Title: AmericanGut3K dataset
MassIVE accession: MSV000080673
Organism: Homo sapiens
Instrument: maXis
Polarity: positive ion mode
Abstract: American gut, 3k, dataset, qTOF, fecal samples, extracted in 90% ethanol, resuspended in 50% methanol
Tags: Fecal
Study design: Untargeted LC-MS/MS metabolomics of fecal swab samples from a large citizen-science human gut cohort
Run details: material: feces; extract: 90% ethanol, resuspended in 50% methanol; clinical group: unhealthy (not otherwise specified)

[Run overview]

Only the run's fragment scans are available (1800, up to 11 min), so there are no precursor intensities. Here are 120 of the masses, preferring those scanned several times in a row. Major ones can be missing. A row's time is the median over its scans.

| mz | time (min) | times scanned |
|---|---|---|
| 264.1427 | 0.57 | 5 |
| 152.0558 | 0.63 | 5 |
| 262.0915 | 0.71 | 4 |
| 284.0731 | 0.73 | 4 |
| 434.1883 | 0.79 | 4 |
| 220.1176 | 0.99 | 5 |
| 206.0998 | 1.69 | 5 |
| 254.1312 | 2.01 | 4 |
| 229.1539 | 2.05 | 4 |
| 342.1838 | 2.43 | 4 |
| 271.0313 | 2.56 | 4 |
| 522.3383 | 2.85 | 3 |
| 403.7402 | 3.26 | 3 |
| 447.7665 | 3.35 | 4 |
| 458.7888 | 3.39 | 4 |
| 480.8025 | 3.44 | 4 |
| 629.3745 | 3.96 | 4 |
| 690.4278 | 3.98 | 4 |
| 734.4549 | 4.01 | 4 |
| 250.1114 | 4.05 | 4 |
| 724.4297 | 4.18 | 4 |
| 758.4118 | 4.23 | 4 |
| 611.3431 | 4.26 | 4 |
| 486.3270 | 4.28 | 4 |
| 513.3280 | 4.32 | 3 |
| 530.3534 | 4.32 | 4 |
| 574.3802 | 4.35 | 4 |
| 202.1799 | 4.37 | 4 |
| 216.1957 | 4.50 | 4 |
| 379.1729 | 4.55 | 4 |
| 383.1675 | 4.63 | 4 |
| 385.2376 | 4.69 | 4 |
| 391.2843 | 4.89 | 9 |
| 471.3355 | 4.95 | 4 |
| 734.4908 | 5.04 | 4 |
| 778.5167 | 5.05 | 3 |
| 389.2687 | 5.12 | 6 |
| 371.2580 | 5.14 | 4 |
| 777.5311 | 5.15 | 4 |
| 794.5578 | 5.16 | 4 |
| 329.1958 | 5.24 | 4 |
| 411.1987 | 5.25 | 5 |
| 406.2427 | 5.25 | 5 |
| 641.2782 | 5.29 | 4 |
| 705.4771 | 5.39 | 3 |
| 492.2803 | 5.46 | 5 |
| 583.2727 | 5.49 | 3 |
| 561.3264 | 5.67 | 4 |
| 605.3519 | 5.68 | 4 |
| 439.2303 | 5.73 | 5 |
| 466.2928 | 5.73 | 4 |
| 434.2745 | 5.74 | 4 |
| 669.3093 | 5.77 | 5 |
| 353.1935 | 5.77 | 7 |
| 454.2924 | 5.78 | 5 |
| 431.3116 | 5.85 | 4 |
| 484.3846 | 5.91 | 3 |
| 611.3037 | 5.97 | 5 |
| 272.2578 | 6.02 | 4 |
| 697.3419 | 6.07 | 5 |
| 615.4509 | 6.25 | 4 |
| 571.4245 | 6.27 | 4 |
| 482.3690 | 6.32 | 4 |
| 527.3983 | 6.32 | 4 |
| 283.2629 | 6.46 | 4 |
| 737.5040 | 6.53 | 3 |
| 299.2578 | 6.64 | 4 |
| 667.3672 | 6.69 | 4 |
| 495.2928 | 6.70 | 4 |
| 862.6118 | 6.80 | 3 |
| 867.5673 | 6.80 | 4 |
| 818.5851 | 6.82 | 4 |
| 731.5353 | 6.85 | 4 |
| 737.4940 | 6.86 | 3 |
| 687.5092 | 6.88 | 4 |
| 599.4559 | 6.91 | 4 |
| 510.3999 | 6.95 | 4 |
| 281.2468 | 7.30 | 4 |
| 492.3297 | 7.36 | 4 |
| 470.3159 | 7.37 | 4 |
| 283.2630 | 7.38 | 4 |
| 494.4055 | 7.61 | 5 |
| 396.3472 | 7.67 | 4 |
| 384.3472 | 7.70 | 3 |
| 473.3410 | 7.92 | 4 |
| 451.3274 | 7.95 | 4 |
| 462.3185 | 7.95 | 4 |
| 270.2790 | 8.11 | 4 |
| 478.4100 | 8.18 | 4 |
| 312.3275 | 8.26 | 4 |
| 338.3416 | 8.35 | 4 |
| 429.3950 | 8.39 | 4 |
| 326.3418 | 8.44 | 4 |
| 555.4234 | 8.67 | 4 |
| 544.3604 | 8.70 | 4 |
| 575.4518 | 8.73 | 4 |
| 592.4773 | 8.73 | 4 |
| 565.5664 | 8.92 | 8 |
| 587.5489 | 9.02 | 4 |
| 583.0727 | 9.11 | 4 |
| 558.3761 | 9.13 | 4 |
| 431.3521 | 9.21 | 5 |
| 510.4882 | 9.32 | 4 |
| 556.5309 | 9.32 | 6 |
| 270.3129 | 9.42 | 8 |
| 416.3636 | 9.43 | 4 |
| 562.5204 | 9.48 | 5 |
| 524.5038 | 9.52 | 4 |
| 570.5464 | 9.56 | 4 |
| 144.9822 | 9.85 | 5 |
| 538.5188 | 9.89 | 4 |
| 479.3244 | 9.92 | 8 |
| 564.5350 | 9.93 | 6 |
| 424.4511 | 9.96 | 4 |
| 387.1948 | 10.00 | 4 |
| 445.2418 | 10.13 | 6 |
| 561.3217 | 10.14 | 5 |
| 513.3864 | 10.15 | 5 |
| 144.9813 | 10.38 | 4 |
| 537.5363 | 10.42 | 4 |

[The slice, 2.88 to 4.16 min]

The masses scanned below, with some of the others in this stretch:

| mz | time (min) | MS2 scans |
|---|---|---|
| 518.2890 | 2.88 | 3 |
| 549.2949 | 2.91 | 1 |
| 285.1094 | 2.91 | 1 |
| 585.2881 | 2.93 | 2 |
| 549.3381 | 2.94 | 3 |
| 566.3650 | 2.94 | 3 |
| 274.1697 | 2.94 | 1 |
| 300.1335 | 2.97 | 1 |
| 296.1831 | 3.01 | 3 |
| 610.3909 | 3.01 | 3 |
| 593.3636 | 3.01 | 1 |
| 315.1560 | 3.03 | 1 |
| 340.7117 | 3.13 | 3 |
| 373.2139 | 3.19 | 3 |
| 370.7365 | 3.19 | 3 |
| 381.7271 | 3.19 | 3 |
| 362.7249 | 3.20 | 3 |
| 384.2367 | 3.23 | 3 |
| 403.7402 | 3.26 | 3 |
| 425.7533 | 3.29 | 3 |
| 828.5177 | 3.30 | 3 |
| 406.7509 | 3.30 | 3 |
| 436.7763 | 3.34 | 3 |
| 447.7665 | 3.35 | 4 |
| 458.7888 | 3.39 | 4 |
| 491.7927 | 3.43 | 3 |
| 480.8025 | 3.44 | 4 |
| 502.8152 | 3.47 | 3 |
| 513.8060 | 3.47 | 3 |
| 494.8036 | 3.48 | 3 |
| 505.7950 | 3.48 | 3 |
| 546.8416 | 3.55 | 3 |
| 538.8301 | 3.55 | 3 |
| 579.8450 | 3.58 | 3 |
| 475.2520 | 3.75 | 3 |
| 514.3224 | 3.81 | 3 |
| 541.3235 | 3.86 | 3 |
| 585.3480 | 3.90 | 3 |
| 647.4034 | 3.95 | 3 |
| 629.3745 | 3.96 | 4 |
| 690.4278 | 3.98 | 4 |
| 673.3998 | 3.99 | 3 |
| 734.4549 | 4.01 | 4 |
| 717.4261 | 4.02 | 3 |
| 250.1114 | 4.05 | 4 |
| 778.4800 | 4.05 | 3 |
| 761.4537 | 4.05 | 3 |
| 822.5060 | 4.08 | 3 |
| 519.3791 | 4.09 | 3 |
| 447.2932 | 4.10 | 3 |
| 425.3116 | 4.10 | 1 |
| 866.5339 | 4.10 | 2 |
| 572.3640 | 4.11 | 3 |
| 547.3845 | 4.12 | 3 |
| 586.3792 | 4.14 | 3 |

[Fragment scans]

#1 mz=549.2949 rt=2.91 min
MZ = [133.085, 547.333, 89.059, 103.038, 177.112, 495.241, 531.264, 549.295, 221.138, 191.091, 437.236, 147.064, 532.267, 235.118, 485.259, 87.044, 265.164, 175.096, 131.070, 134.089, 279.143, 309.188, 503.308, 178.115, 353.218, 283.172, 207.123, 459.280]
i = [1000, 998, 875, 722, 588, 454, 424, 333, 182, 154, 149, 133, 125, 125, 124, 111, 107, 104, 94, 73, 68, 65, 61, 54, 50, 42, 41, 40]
By mass alone: 131.070 C6H11O3+, 103.038 C4H7O3+, 89.059 C4H9O2+, 87.044 C4H7O2+. Commonly read as 89.059 (polyethylene glycol unit), though other structures fit.

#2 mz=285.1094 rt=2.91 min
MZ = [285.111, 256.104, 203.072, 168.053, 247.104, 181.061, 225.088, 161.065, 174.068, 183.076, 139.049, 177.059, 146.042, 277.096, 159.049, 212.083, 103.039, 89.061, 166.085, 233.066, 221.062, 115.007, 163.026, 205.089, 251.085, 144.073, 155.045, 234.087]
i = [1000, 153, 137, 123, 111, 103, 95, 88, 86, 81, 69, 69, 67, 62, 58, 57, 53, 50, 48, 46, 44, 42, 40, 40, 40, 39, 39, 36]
Tentative composition C15H18NaO4+. This scan alone may not settle the call.

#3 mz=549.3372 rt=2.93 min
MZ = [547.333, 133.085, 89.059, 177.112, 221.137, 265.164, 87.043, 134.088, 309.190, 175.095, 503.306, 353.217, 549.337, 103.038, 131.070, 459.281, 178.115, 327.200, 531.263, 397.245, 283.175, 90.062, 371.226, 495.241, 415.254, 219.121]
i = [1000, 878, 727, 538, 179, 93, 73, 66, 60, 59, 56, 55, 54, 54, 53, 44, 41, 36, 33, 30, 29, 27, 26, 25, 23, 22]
By mass alone: 103.038 C4H7O3+, 89.059 C4H9O2+, 87.043 C4H7O2+. Commonly read as 89.059 (polyethylene glycol unit), though other structures fit.

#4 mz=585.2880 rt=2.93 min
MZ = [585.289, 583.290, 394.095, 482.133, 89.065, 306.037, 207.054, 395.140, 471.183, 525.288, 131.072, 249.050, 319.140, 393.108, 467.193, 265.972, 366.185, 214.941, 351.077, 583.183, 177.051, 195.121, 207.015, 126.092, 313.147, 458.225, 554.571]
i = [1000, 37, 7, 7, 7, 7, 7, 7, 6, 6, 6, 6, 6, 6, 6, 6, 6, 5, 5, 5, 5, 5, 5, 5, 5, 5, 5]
Tentative composition C24H50KO13+. This scan alone may not settle the call.

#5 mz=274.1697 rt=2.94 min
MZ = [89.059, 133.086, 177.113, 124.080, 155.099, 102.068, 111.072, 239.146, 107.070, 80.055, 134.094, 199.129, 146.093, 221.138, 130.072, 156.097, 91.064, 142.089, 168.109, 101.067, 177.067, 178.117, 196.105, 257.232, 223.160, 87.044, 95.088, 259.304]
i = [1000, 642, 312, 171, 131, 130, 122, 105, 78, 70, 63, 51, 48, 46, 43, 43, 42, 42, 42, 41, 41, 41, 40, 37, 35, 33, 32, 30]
No confident match or formula.

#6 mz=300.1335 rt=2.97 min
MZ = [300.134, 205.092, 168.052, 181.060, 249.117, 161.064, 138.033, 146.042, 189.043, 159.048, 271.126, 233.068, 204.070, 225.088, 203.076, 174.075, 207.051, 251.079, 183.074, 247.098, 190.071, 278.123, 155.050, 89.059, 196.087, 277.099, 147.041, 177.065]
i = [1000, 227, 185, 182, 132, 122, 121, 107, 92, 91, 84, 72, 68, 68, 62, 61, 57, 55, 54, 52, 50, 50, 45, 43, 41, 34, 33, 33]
Ion formula C16H18N3O3+; adduct and structure open. This scan alone may not settle the call.

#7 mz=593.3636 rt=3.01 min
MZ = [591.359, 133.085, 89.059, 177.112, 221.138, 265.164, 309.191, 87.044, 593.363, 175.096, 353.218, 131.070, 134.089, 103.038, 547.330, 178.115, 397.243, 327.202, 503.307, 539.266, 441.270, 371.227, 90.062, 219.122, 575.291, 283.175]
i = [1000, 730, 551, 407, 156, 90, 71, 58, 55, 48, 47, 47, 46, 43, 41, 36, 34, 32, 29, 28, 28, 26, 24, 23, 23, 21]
By mass alone: 89.059 C4H9O2+, 87.044 C4H7O2+. Commonly read as 89.059 (polyethylene glycol unit), though other structures fit.

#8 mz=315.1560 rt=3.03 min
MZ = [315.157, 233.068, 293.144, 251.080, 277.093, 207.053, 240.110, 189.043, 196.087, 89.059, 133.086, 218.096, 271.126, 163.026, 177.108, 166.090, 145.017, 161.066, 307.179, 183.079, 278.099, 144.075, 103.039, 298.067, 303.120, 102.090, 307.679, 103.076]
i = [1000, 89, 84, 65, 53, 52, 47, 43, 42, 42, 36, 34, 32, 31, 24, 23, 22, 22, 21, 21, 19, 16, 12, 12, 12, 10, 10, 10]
By mass alone: 133.086 C6H13O3+, 103.076 C5H11O2+, 103.039 C4H7O3+, 89.059 C4H9O2+. Commonly read as 133.086 (polyethylene glycol unit), 89.059 (polyethylene glycol unit), though other structures fit.

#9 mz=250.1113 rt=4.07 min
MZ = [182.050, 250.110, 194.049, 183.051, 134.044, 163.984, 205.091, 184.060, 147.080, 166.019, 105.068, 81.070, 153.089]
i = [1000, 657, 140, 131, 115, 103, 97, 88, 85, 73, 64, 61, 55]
Likely formula C11H15N5S ([M+H]+, ion C11H16N5S+). This scan alone may not settle the call.
Peak formulas, by exact mass:
  81.070 C6H9+
  166.019 C5H4N5S+
  182.050 C6H8N5S+
  194.049 C7H8N5S+
  250.110 C11H16N5S+ precursor
Structure candidates for C11H15N5S [M+H]+, most likely first:
  N-(3-methylbut-2-enyl)-2-methylsulfanyl-7H-purin-6-amine, CSc1nc(NCC=C(C)C)c2[nH]cnc2n1 (0.17)
  other (0.83)

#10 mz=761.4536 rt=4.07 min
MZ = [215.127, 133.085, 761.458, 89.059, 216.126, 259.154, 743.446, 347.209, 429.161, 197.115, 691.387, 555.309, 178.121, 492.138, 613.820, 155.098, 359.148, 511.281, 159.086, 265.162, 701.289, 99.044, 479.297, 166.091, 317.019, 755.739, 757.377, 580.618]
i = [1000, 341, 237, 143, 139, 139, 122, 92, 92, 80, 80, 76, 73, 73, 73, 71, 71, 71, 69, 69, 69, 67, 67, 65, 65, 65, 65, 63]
Likely formula C35H68O17 ([M+H]+, ion C35H69O17+). This scan alone may not settle the call.
Peak formulas, by exact mass:
  89.059 C4H9O2+
  99.044 C5H7O2+
  133.085 C6H13O3+
  215.127 C11H19O4+
  259.154 C13H23O5+
  265.162 C12H25O6+
  359.148 C20H23O6+
  429.161 C16H29O13+
  691.387 C34H59O14+
  761.458 C35H69O17+ precursor
Structure candidates for C35H68O17 [M+H]+, most likely first:
  O=C(O)CCCCCCCC(=O)OCCOCCOCCOCCOCCOCCOCCOCCOCCOCCOCCOCCOCCO (in silico) (0.15)
  other (0.85)

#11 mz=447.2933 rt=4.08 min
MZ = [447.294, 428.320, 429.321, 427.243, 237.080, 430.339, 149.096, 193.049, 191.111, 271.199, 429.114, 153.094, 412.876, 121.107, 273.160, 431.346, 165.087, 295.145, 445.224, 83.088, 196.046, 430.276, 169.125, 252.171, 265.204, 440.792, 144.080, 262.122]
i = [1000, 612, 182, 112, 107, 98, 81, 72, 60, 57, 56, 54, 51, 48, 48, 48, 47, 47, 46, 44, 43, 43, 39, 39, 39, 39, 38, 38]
Tentative composition C21H44NaO8+. Another ion of the same compound would help confirm this.

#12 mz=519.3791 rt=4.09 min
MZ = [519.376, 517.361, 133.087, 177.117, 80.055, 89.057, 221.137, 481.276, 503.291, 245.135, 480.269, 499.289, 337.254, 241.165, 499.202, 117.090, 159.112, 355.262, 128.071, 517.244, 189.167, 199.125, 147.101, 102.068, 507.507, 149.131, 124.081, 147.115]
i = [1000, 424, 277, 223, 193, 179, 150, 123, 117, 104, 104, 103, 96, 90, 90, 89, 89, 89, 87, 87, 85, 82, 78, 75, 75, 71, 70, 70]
Ion formula C30H51N2O5+; adduct and structure open. This scan alone may not settle the call.

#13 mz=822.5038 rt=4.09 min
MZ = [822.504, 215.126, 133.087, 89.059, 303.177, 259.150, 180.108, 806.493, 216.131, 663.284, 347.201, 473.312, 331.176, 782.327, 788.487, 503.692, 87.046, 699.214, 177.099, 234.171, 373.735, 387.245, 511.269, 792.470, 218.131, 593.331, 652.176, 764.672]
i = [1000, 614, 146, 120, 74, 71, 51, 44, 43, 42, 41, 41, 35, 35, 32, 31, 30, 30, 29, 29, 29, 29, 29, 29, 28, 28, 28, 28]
Tentative composition C37H76NO18+. This scan alone may not settle the call.

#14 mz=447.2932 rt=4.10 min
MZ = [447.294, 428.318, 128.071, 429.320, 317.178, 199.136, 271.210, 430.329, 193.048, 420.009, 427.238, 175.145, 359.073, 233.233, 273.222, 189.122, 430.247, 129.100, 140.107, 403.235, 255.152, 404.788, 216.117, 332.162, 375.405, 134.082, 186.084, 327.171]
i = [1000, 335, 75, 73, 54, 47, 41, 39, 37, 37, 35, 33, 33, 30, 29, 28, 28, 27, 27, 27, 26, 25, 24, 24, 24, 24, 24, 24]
Tentative composition C21H44NaO8+. Another ion of the same compound would help confirm this.

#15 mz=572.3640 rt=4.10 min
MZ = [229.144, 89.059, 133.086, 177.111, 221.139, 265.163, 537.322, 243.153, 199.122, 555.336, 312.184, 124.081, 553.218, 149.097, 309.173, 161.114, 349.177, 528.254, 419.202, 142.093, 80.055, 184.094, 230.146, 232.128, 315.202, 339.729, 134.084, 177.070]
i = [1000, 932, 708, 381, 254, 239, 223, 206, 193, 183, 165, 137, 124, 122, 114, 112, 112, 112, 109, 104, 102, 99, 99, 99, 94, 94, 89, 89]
Tentative composition C26H54NO12+. This scan alone may not settle the call.
Peak formulas, by exact mass:
  89.059 C4H9O2+
  133.086 C6H13O3+
  177.070 C14H9+
  221.139 C10H21O5+
  229.144 C12H21O4+
  265.163 C12H25O6+
  555.336 C26H51O12+

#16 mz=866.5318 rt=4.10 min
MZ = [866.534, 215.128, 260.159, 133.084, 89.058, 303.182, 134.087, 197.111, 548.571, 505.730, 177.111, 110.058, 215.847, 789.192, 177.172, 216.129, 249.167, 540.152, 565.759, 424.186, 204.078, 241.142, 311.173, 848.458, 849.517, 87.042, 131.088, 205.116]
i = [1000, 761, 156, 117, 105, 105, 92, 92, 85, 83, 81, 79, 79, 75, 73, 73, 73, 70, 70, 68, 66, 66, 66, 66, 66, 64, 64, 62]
Likely formula C39H76O19 ([M+NH4]+, ion C39H80NO19+). This scan alone may not settle the call.
Peak formulas, by exact mass:
  177.111 C8H17O4+
  215.128 C11H19O4+
  241.142 C13H21O4+
  303.182 C18H25NO3+•
  866.534 C39H80NO19+ precursor
Structure candidates for C39H76O19 [M+NH4]+, most likely first:
  O=C(O)CCCCCCCC(=O)OCCOCCOCCOCCOCCOCCOCCOCCOCCOCCOCCOCCOCCOCCOCCO (in silico) (0.17)
  other (0.83)

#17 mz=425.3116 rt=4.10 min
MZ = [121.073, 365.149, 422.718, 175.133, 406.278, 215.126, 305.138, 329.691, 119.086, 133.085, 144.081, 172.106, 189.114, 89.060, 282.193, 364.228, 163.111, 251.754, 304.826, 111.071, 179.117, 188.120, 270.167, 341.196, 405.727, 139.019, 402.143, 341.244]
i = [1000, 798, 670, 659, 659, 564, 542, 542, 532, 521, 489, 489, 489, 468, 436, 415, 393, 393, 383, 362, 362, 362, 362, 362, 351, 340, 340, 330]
Tentative composition C21H45O8+. This scan alone may not settle the call.

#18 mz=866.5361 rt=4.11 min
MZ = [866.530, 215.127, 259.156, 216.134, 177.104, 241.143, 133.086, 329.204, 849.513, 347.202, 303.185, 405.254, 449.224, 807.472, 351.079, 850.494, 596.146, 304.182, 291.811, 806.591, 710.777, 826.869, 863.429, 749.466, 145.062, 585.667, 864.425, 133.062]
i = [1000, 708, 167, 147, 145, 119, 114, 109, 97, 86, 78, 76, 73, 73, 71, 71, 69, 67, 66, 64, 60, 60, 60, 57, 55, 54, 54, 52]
Tentative composition C39H80NO19+. This scan alone may not settle the call.
Peak formulas, by exact mass:
  133.086 C6H13O3+
  215.127 C11H19O4+
  241.143 C13H21O4+
  259.156 C16H21NO2+•
  347.202 C24H27O2+
  405.254 C31H33+
  449.224 C35H29+
  749.466 C38H69O14+
  850.494 C38H76NO19+
  866.530 C39H80NO19+ precursor

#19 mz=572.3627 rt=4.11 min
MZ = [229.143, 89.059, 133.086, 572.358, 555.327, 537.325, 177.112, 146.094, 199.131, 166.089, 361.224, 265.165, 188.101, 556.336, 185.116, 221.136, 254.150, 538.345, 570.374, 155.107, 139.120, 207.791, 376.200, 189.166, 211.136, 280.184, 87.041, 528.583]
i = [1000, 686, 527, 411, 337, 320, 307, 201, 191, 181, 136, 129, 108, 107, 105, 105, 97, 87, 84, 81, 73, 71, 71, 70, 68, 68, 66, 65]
Tentative composition C26H54NO12+. This scan alone may not settle the call.
Peak formulas, by exact mass:
  89.059 C4H9O2+
  133.086 C6H13O3+
  155.107 C9H15O2+
  177.112 C8H17O4+
  185.116 C10H17O3+
  229.143 C12H21O4+
  265.165 C12H25O6+
  537.325 C26H49O11+
  572.358 C26H54NO12+ precursor

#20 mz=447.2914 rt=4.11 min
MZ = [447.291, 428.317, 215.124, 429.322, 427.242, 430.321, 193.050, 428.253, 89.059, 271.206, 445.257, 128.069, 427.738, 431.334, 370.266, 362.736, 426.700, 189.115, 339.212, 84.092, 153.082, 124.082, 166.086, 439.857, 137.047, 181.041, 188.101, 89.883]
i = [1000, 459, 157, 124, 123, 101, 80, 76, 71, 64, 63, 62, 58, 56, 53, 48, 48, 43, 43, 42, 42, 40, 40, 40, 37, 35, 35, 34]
Tentative composition C21H44NaO8+. Another ion of the same compound would help confirm this.

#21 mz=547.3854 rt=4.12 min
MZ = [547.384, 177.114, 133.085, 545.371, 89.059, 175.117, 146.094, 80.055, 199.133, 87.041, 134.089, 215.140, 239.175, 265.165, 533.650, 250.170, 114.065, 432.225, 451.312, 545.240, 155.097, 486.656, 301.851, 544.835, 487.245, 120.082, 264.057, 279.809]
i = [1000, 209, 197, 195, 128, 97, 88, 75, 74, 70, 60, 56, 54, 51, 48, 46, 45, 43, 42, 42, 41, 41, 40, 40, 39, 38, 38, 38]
By mass alone: 114.065 C4H8N3O+, 89.059 C4H9O2+. Commonly read as 89.059 (polyethylene glycol unit), though other structures fit.

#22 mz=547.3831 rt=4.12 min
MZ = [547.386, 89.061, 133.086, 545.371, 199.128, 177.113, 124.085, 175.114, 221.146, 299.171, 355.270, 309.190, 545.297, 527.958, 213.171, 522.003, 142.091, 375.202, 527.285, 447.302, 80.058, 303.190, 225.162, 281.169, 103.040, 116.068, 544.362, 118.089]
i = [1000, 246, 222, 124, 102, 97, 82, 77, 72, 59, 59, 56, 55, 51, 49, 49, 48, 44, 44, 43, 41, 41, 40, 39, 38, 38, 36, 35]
By mass alone: 133.086 C6H13O3+. Commonly read as 133.086 (polyethylene glycol unit), though other structures fit.

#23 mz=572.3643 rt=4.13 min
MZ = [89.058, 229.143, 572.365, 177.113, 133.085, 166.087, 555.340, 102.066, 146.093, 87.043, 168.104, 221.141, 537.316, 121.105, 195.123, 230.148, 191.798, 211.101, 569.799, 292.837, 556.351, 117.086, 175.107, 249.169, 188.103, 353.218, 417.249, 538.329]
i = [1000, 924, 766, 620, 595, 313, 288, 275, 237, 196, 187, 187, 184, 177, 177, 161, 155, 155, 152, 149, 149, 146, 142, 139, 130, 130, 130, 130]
Tentative composition C26H54NO12+. This scan alone may not settle the call.

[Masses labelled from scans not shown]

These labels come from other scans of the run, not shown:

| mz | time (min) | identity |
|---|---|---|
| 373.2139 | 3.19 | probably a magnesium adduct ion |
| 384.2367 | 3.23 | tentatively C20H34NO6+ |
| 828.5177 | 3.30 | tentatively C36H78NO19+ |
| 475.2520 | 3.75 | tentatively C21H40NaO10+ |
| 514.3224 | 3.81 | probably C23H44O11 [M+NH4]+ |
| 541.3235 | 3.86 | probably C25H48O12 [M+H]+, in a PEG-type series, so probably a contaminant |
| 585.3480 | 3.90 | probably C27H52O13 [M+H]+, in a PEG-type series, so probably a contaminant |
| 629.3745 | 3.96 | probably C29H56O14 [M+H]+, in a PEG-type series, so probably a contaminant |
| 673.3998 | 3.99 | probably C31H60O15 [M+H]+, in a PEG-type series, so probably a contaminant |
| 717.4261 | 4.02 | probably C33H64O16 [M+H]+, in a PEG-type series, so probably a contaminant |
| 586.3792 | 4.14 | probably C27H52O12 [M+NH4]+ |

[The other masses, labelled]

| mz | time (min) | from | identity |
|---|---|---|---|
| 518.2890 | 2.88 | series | likely a PEG-type polymer or detergent, one of a series 44.026 Da apart in neutral mass |
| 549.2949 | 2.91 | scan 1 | not assigned |
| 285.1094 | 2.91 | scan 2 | tentatively C15H18NaO4+, in a PEG-type series, so probably a contaminant |
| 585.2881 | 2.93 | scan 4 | tentatively C24H50KO13+ |
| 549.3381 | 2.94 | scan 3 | not assigned |
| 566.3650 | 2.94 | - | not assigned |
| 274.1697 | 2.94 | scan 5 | not assigned |
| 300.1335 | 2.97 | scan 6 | probably C16H18N3O3+ |
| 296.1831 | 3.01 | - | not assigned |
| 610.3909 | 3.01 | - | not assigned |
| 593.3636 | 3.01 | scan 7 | not assigned |
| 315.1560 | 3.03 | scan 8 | not assigned |
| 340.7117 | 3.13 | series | likely a PEG-type polymer or detergent, one of a series 44.026 Da apart in neutral mass |
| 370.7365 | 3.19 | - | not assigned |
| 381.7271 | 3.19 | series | likely a PEG-type polymer or detergent, one of a series 44.026 Da apart in neutral mass |
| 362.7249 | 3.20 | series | likely a PEG-type polymer or detergent, one of a series 44.026 Da apart in neutral mass |
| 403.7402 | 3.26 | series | likely a PEG-type polymer or detergent, one of a series 44.026 Da apart in neutral mass |
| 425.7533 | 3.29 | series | likely a PEG-type polymer or detergent, one of a series 44.026 Da apart in neutral mass |
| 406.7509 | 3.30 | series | likely a PEG-type polymer or detergent, one of a series 44.026 Da apart in neutral mass |
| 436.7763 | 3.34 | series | likely a PEG-type polymer or detergent, one of a series 44.026 Da apart in neutral mass |
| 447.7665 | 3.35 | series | likely a PEG-type polymer or detergent, one of a series 44.026 Da apart in neutral mass |
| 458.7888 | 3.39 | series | likely a PEG-type polymer or detergent, one of a series 44.026 Da apart in neutral mass |
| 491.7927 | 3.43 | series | likely a PEG-type polymer or detergent, one of a series 44.026 Da apart in neutral mass |
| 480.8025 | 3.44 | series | likely a PEG-type polymer or detergent, one of a series 44.026 Da apart in neutral mass |
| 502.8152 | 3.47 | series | likely a PEG-type polymer or detergent, one of a series 44.026 Da apart in neutral mass |
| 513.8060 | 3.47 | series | likely a PEG-type polymer or detergent, one of a series 44.026 Da apart in neutral mass |
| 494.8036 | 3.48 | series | likely a PEG-type polymer or detergent, one of a series 44.026 Da apart in neutral mass |
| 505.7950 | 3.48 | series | likely a PEG-type polymer or detergent, one of a series 44.026 Da apart in neutral mass |
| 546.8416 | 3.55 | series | likely a PEG-type polymer or detergent, one of a series 44.026 Da apart in neutral mass |
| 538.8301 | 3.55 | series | likely a PEG-type polymer or detergent, one of a series 44.026 Da apart in neutral mass |
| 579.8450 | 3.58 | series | likely a PEG-type polymer or detergent, one of a series 44.026 Da apart in neutral mass |
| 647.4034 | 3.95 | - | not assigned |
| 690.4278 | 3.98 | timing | probably [M+NH4]+ of the molecule that gives 673.3998 (C31H60O15), in a PEG-type series, so probably a contaminant |
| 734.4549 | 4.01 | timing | probably [M+NH4]+ of the molecule that gives 717.4261 (C33H64O16), in a PEG-type series, so probably a contaminant |
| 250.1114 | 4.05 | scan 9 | probably C11H15N5S [M+H]+ |
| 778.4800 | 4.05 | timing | probably [M+NH4]+ of the molecule that gives 761.4537 (C35H68O17), in a PEG-type series, so probably a contaminant |
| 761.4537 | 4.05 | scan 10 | probably C35H68O17 [M+H]+, in a PEG-type series, so probably a contaminant |
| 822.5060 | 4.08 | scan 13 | tentatively C37H76NO18+, in a PEG-type series, so probably a contaminant |
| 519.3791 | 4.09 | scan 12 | probably C30H51N2O5+ |
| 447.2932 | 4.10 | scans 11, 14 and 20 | tentatively C21H44NaO8+ |
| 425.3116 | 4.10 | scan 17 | tentatively C21H45O8+ |
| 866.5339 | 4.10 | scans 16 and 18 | probably C39H76O19 [M+NH4]+, in a PEG-type series, so probably a contaminant |
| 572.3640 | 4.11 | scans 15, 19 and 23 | tentatively C26H54NO12+, in a PEG-type series, so probably a contaminant |
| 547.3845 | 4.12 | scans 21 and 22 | not assigned |

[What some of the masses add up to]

- At 3.99 min, 2 masses probably come from one molecule, C31H60O15, in a PEG-type series, so probably a contaminant: 673.3998 [M+H]+ and 690.4278 [M+NH4]+.
- At 4.02 min, 2 masses probably come from one molecule, C33H64O16, in a PEG-type series, so probably a contaminant: 717.4261 [M+H]+ and 734.4549 [M+NH4]+.
- At 4.05 min, 2 masses probably come from one molecule, C35H68O17, in a PEG-type series, so probably a contaminant: 761.4537 [M+H]+ and 778.4800 [M+NH4]+.